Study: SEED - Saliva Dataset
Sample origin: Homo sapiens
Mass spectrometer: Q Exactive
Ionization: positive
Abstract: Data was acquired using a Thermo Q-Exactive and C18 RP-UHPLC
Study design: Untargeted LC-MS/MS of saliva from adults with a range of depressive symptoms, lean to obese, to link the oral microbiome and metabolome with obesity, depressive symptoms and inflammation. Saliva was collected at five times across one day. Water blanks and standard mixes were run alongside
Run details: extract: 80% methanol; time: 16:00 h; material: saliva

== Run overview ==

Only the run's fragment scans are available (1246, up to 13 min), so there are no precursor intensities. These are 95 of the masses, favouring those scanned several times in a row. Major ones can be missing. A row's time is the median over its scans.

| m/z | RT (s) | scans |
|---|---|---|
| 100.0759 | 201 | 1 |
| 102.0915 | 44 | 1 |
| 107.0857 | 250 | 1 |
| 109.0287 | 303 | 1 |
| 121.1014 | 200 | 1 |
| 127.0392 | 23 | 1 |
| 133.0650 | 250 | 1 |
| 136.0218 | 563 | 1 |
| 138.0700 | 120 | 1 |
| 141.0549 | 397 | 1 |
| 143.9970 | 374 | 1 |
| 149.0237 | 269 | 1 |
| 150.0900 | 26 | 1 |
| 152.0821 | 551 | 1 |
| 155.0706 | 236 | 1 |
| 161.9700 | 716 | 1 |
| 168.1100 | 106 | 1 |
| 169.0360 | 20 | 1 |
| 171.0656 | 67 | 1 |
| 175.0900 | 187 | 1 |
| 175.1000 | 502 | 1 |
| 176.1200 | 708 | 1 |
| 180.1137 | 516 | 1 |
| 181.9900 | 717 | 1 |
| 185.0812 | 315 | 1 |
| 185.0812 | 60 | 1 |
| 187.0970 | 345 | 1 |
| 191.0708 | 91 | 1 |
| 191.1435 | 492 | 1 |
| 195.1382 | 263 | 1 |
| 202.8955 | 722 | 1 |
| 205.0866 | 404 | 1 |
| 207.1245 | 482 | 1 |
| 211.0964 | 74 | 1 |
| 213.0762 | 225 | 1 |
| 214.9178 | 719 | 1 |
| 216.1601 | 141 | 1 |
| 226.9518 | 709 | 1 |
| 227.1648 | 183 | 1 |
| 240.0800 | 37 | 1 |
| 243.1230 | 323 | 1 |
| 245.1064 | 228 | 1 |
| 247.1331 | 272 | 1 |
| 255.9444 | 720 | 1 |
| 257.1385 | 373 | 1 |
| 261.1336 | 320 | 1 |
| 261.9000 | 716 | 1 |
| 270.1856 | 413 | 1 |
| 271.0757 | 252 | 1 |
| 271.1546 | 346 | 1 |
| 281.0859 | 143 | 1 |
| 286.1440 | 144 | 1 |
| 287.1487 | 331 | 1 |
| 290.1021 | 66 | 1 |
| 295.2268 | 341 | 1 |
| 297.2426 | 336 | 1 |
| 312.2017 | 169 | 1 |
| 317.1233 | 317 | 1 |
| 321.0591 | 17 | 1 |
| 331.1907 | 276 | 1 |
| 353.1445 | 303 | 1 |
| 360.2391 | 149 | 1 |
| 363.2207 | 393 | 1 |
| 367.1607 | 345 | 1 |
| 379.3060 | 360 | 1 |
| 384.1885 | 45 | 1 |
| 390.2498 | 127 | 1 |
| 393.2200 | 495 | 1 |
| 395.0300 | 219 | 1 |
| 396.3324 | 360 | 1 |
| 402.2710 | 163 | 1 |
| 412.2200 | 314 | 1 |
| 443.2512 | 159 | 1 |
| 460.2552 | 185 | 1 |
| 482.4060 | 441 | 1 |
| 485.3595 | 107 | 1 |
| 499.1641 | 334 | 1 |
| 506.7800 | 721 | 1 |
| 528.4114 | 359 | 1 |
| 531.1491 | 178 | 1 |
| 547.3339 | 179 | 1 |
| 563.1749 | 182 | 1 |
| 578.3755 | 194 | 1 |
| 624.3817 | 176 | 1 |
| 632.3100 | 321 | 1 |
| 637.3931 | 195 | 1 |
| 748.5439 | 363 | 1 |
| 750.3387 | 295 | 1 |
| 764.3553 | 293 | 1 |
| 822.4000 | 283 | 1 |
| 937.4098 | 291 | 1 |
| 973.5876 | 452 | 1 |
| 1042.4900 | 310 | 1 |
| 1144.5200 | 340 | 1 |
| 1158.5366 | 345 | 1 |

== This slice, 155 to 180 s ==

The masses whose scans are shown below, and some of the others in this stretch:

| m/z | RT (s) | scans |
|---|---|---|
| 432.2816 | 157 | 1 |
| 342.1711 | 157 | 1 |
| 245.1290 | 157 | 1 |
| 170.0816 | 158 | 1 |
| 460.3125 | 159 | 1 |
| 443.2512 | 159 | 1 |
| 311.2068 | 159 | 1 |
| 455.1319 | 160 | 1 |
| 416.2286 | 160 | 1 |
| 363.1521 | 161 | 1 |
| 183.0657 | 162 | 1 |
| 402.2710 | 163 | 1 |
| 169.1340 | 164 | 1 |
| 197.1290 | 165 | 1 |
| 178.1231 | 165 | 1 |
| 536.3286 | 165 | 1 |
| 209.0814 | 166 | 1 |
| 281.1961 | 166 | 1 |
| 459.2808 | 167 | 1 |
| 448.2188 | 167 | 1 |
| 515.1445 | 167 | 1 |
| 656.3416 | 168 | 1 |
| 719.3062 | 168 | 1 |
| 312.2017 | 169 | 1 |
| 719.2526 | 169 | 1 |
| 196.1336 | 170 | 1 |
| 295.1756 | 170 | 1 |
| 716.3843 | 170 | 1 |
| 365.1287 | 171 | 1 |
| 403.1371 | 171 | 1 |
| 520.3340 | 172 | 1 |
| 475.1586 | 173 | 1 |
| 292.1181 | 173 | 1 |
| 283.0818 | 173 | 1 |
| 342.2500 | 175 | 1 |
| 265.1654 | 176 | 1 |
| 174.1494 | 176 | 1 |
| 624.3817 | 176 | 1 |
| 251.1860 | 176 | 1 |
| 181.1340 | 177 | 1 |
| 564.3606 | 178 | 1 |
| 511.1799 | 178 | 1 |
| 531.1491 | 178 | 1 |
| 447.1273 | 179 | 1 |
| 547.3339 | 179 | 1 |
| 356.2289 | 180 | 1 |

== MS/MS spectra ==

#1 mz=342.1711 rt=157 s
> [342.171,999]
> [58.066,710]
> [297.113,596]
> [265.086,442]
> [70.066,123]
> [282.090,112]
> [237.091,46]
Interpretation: The ion is C20H24NO4+. Confidence 1.00. Likely class: Aporphines.
Peak assignments:
- 342.171 C20H24NO4+ (precursor)
- 297.113 C18H17O4+ loss of C2H7N
- 282.090 C17H14O4+•
- 265.086 C17H13O3+
- 237.091 C16H13O2+
- 70.066 C4H8N+
- 58.066 C3H8N+

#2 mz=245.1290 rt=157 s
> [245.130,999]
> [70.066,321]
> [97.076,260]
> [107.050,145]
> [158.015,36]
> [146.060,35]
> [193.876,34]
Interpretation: The ion is C14H17N2O2+. Confidence 1.00.
Peak assignments:
- 245.130 C14H17N2O2+ (precursor)
- 146.060 C9H8NO+ loss of C5H9NO
- 107.050 C7H7O+
- 97.076 C5H9N2+
- 70.066 C4H8N+

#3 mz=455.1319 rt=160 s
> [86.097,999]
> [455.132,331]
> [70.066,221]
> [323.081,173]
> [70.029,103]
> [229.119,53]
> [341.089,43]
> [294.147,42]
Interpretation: Low-mass fragments fit 86.097 C5H12N+, 70.066 C4H8N+, 70.029 C3H4NO+. Often a marker: 86.097 (leucine or isoleucine immonium), 70.066 (proline immonium); isomers are possible.

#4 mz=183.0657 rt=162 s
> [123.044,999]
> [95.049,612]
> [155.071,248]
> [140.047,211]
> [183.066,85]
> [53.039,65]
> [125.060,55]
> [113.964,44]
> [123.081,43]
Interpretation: Putatively Syringaldehyde (C9H10O4, [M+H]+): c1(C=O)cc(OC)c(O)c(OC)c1.
Peak assignments:
- 183.066 C9H11O4+ (precursor)
- 155.071 C8H11O3+ loss of CO
- 140.047 C7H8O3+•
- 123.044 C7H7O2+ loss of C2H4O2
- 95.049 C6H7O+ loss of C3H4O3
- 53.039 C4H5+

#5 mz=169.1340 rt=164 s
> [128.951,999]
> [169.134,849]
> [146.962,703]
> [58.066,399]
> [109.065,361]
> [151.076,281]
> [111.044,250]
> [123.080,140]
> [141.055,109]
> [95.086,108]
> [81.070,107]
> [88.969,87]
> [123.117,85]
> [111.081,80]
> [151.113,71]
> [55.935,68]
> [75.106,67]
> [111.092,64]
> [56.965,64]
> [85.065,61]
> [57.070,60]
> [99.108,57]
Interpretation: Best ion formula, uncertain: C9H17N2O+. May be an in-source fragment. Much of the strong signal is not assigned to this ion.

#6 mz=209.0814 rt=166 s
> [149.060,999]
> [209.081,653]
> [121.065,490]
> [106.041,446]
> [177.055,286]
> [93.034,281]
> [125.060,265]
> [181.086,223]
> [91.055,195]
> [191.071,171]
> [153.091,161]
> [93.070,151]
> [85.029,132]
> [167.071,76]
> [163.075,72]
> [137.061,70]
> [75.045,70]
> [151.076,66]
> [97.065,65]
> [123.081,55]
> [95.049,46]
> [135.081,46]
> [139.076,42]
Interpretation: The ion is C11H13O4+. Confidence 1.00.
Peak assignments:
- 209.081 C11H13O4+ (precursor)
- 191.071 C11H11O3+ loss of H2O
- 181.086 C10H13O3+ loss of CO
- 177.055 C10H9O3+ loss of CH4O
- 167.071 C9H11O3+ loss of C2H2O
- 163.075 C10H11O2+ loss of CH2O2
- 153.091 C9H13O2+ loss of C2O2
- 151.076 C9H11O2+ loss of C2H2O2
- 149.060 C9H9O2+ loss of C2H4O2
- 139.076 C8H11O2+ loss of C3H2O2
- 137.061 C8H9O2+ loss of C3H4O2
- 135.081 C9H11O+ loss of C2H2O3
- 125.060 C7H9O2+ loss of C4H4O2
- 123.081 C8H11O+ loss of C3H2O3
- 121.065 C8H9O+ loss of C3H4O3
- 106.041 C7H6O+•
- 97.065 C6H9O+
- 95.049 C6H7O+
- 93.070 C7H9+
- 93.034 C6H5O+
- 91.055 C7H7+
- 85.029 C4H5O2+
- 75.045 C3H7O2+

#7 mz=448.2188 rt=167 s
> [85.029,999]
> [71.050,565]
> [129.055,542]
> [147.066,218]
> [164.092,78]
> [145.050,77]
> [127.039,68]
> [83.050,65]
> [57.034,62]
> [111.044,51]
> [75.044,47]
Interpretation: Tentatively CC1OC(OC2C(O)C(CO)OC(OCCc3ccccc3)C2O)C(O)C(O)C1O or a related isomer (C20H30O10, [M+NH4]+). Confidence 0.52.
Peak assignments:
- 164.092 C6H14NO4+
- 147.066 C6H11O4+
- 145.050 C6H9O4+
- 129.055 C6H9O3+
- 127.039 C6H7O3+
- 111.044 C6H7O2+
- 85.029 C4H5O2+
- 83.050 C5H7O+
- 75.044 C3H7O2+
- 71.050 C4H7O+
- 57.034 C3H5O+

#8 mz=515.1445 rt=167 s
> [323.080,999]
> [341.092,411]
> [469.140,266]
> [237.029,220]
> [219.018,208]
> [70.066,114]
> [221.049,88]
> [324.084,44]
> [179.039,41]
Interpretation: Ranked ion formulas (unconfirmed): C20H27N4O10S+ 0.22. Mass differences fit CH2O2 to 469.140. Low-mass fragments fit 70.066 C4H8N+.

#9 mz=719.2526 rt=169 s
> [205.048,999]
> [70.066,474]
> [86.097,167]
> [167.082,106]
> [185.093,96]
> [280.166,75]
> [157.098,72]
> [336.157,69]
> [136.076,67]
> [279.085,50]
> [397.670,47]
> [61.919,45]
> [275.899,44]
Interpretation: Low-mass fragments fit 86.097 C5H12N+, 70.066 C4H8N+. Often a marker: 86.097 (leucine or isoleucine immonium), 70.066 (proline immonium); isomers are possible.

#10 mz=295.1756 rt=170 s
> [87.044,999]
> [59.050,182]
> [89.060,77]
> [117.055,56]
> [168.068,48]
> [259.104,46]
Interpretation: C13H27O7+; most likely C13H26O7 as [M+H]+. No structure assigned. Confidence 0.92.
Peak assignments:
- 117.055 C5H9O3+
- 89.060 C4H9O2+
- 87.044 C4H7O2+
- 59.050 C3H7O+

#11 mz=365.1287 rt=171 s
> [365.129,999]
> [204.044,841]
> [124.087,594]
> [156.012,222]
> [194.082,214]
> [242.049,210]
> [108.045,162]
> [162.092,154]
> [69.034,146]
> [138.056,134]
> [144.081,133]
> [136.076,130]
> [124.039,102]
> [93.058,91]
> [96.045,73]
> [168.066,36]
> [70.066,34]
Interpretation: C16H21N4O4S+; most likely C16H20N4O4S as [M+H]+. No structure assigned. Confidence 0.98. Likely class: Benzene and substituted derivatives.
Peak assignments:
- 365.129 C16H21N4O4S+ (precursor)
- 242.049 C10H12NO4S+
- 194.082 C10H12NO3+
- 168.066 C8H10NO3+
- 162.092 C10H12NO+
- 156.012 C6H6NO2S+
- 144.081 C10H10N+
- 138.056 C7H8NO2+
- 136.076 C8H10NO+
- 124.087 C6H10N3+
- 124.039 C6H6NO2+
- 108.045 C6H6NO+
- 96.045 C5H6NO+
- 93.058 C6H7N+•
- 70.066 C4H8N+
- 69.034 C4H5O+

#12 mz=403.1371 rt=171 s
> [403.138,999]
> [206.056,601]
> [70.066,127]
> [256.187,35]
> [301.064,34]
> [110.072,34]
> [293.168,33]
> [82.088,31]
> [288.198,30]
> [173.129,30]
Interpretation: Low-mass fragments fit 110.072 C5H8N3+, 70.066 C4H8N+. Often a marker: 70.066 (proline immonium); isomers are possible.

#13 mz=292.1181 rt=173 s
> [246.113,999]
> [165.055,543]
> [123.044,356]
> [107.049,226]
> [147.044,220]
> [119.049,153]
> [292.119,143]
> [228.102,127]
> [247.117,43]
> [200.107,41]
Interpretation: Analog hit: a known compound | O=C(O)CCCCCNC(Cc1ccc(O)cc1)C(=O)O | [M+H]+ | delta -4.0313 | -H4. Formula C15H17NO5, [M+H]+. Most simply four fewer hydrogens (two more double bonds or rings), position undetermined. The formula is firmer than the structure.
Peak assignments:
- 292.119 C15H18NO5+ (precursor)
- 246.113 C14H16NO3+ loss of CH2O2
- 228.102 C14H14NO2+ loss of CH2O2 + H2O
- 200.107 C13H14NO+ loss of C2H4O4
- 165.055 C9H9O3+
- 147.044 C9H7O2+
- 123.044 C7H7O2+
- 119.049 C8H7O+
- 107.049 C7H7O+

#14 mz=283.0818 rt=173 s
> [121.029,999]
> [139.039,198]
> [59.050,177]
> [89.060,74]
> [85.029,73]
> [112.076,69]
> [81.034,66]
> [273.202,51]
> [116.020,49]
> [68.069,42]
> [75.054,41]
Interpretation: The ion is C13H15O7+. Confidence 1.00.
Peak assignments:
- 139.039 C7H7O3+
- 121.029 C7H5O2+
- 89.060 C4H9O2+
- 85.029 C4H5O2+
- 81.034 C5H5O+
- 59.050 C3H7O+

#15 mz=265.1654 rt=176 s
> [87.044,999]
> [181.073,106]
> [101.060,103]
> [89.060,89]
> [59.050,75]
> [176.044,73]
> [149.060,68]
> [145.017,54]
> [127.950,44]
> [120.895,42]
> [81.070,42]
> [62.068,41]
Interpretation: C12H25O6+; most likely C12H24O6 as [M+H]+. No structure assigned. Confidence 0.95.
Structure candidates for C12H24O6 [M+H]+, most likely first:
- 18-Crown-6, C1COCCOCCOCCOCCOCCO1, p=52%
- 2-[2-[2-(2-ethoxyethoxy)ethoxy]ethoxy]ethyl acetate, CCOCCOCCOCCOCCOC(C)=O (in silico), p=5%
- not listed, p=43%
Peak assignments:
- 149.060 C9H9O2+
- 101.060 C5H9O2+
- 89.060 C4H9O2+
- 87.044 C4H7O2+
- 81.070 C6H9+
- 59.050 C3H7O+

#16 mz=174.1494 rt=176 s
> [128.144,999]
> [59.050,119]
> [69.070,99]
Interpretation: C9H20NO2+; most likely C9H19NO2 as [M+H]+. No structure assigned. Confidence 0.99. Likely class: Carboxylic acids and derivatives.
Structure candidates for C9H19NO2 [M+H]+, most likely first:
- 2-Aminononanoic acid, CCCCCCCC(N)C(=O)O, p=23%
- not listed, p=77%
Peak assignments:
- 128.144 C8H18N+ loss of CH2O2
- 69.070 C5H9+
- 59.050 C3H7O+

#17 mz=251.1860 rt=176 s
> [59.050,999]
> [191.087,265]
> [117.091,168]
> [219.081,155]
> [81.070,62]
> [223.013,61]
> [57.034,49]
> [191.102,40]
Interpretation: C12H27O5+; most likely C12H26O5 as [M+H]+. No structure assigned. Confidence 0.94. Likely class: Organooxygen compounds.
Structure candidates for C12H26O5 [M+H]+, most likely first:
- Tetrapropylene glycol, CC(O)COC(C)COC(C)COC(C)CO, p=52%
- CC(O)COC(C)COCC(C)OCC(C)O, p=5%
- 1-[2-[2-(2-hydroxypropoxy)propoxy]propoxy]propan-2-ol, CC(O)COCC(C)OCC(C)OCC(C)O, p=5%
- CC(O)COCC(C)OC(C)COCC(C)O, p=5%
- not listed, p=33%
Peak assignments:
- 117.091 C6H13O2+
- 81.070 C6H9+
- 59.050 C3H7O+
- 57.034 C3H5O+

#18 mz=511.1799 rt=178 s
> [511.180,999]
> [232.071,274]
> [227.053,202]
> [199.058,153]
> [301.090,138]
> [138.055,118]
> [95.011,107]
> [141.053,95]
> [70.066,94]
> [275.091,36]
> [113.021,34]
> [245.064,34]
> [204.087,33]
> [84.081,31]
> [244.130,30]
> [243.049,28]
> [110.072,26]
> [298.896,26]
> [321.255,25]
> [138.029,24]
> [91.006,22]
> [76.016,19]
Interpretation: Low-mass fragments fit 84.081 C5H10N+, 70.066 C4H8N+. Often a marker: 70.066 (proline immonium); isomers are possible.

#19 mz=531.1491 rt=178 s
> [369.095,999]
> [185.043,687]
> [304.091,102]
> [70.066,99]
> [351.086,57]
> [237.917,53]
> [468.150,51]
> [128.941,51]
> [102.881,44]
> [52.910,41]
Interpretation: Best ion formula, uncertain: C24H28NaO12+. Confidence 0.78.
Structure candidates for C24H28O12 [M+Na]+, most likely first:
- COc1c(O)cc(C2CC(=O)c3c(O)c(C)c(OC4OC(CO)C(O)C(O)C4O)c(C)c3O2)cc1O, p=14%
- not listed, p=86%
Peak assignments:
- 369.095 C18H18NaO7+
- 351.086 C18H16NaO6+
- 304.091 C14H17NaO6+•
- 185.043 C6H10NaO5+

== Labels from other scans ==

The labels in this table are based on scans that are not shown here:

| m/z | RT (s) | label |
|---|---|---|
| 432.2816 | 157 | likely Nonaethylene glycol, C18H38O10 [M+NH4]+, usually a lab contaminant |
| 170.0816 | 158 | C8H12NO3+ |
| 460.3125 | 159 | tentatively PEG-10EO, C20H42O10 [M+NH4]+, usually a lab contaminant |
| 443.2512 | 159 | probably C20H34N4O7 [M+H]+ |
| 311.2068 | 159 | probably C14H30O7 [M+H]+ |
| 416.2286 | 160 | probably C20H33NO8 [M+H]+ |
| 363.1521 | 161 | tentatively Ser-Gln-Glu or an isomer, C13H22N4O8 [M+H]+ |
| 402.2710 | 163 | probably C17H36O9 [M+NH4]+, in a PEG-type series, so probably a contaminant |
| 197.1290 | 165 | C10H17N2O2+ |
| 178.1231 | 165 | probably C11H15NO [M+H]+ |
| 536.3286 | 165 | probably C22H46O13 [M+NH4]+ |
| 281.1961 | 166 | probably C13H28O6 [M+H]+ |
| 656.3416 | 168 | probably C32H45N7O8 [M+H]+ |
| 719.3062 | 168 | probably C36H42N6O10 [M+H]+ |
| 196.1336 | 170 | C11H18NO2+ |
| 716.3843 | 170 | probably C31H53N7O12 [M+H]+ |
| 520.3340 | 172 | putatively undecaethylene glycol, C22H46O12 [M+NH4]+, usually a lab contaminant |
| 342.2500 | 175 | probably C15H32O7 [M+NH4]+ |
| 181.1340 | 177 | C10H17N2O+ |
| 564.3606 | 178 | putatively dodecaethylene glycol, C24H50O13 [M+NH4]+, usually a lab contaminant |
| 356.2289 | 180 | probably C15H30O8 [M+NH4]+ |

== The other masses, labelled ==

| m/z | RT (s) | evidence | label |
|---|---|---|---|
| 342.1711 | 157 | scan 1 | C20H24NO4+ |
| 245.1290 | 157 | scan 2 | C14H17N2O2+ |
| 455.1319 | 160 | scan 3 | unknown |
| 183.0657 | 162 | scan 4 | putatively Syringaldehyde, C9H10O4 [M+H]+ |
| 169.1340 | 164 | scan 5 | tentatively C9H17N2O+ (the spectrum may be mixed) |
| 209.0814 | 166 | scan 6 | C11H13O4+ |
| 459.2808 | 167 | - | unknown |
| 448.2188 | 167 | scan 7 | tentatively CC1OC(OC2C(O)C(CO)OC(OCCc3ccccc3)C2O)C(O)C(O)C1O or an isomer, C20H30O10 [M+NH4]+ |
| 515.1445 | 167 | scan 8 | unknown |
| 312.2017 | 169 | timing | probably [M+NH4]+ of the molecule that gives 295.1756 (C13H26O7) |
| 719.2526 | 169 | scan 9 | unknown |
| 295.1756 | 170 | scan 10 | probably C13H26O7 [M+H]+ |
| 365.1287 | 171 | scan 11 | probably C16H20N4O4S [M+H]+ |
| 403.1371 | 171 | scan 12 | unknown |
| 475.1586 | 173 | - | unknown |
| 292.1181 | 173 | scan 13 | probably C15H17NO5 [M+H]+ |
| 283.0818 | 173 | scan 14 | C13H15O7+ |
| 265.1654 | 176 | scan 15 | probably C12H24O6 [M+H]+ |
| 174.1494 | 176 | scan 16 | probably C9H19NO2 [M+H]+ |
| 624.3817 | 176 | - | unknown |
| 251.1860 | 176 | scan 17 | probably C12H26O5 [M+H]+ |
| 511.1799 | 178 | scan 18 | unknown |
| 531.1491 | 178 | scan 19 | tentatively C24H28NaO12+ |
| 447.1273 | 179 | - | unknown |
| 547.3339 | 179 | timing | probably [M+H]+ of the molecule that gives 564.3606 (putatively dodecaethylene glycol), usually a lab contaminant |

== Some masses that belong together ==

- At 170 s, 2 masses probably come from one molecule, C13H26O7: 295.1756 [M+H]+ and 312.2017 [M+NH4]+.
- At 178 s, 2 masses probably come from one molecule, putatively dodecaethylene glycol (C24H50O13), usually a lab contaminant: 564.3606 [M+NH4]+ and 547.3339 [M+H]+.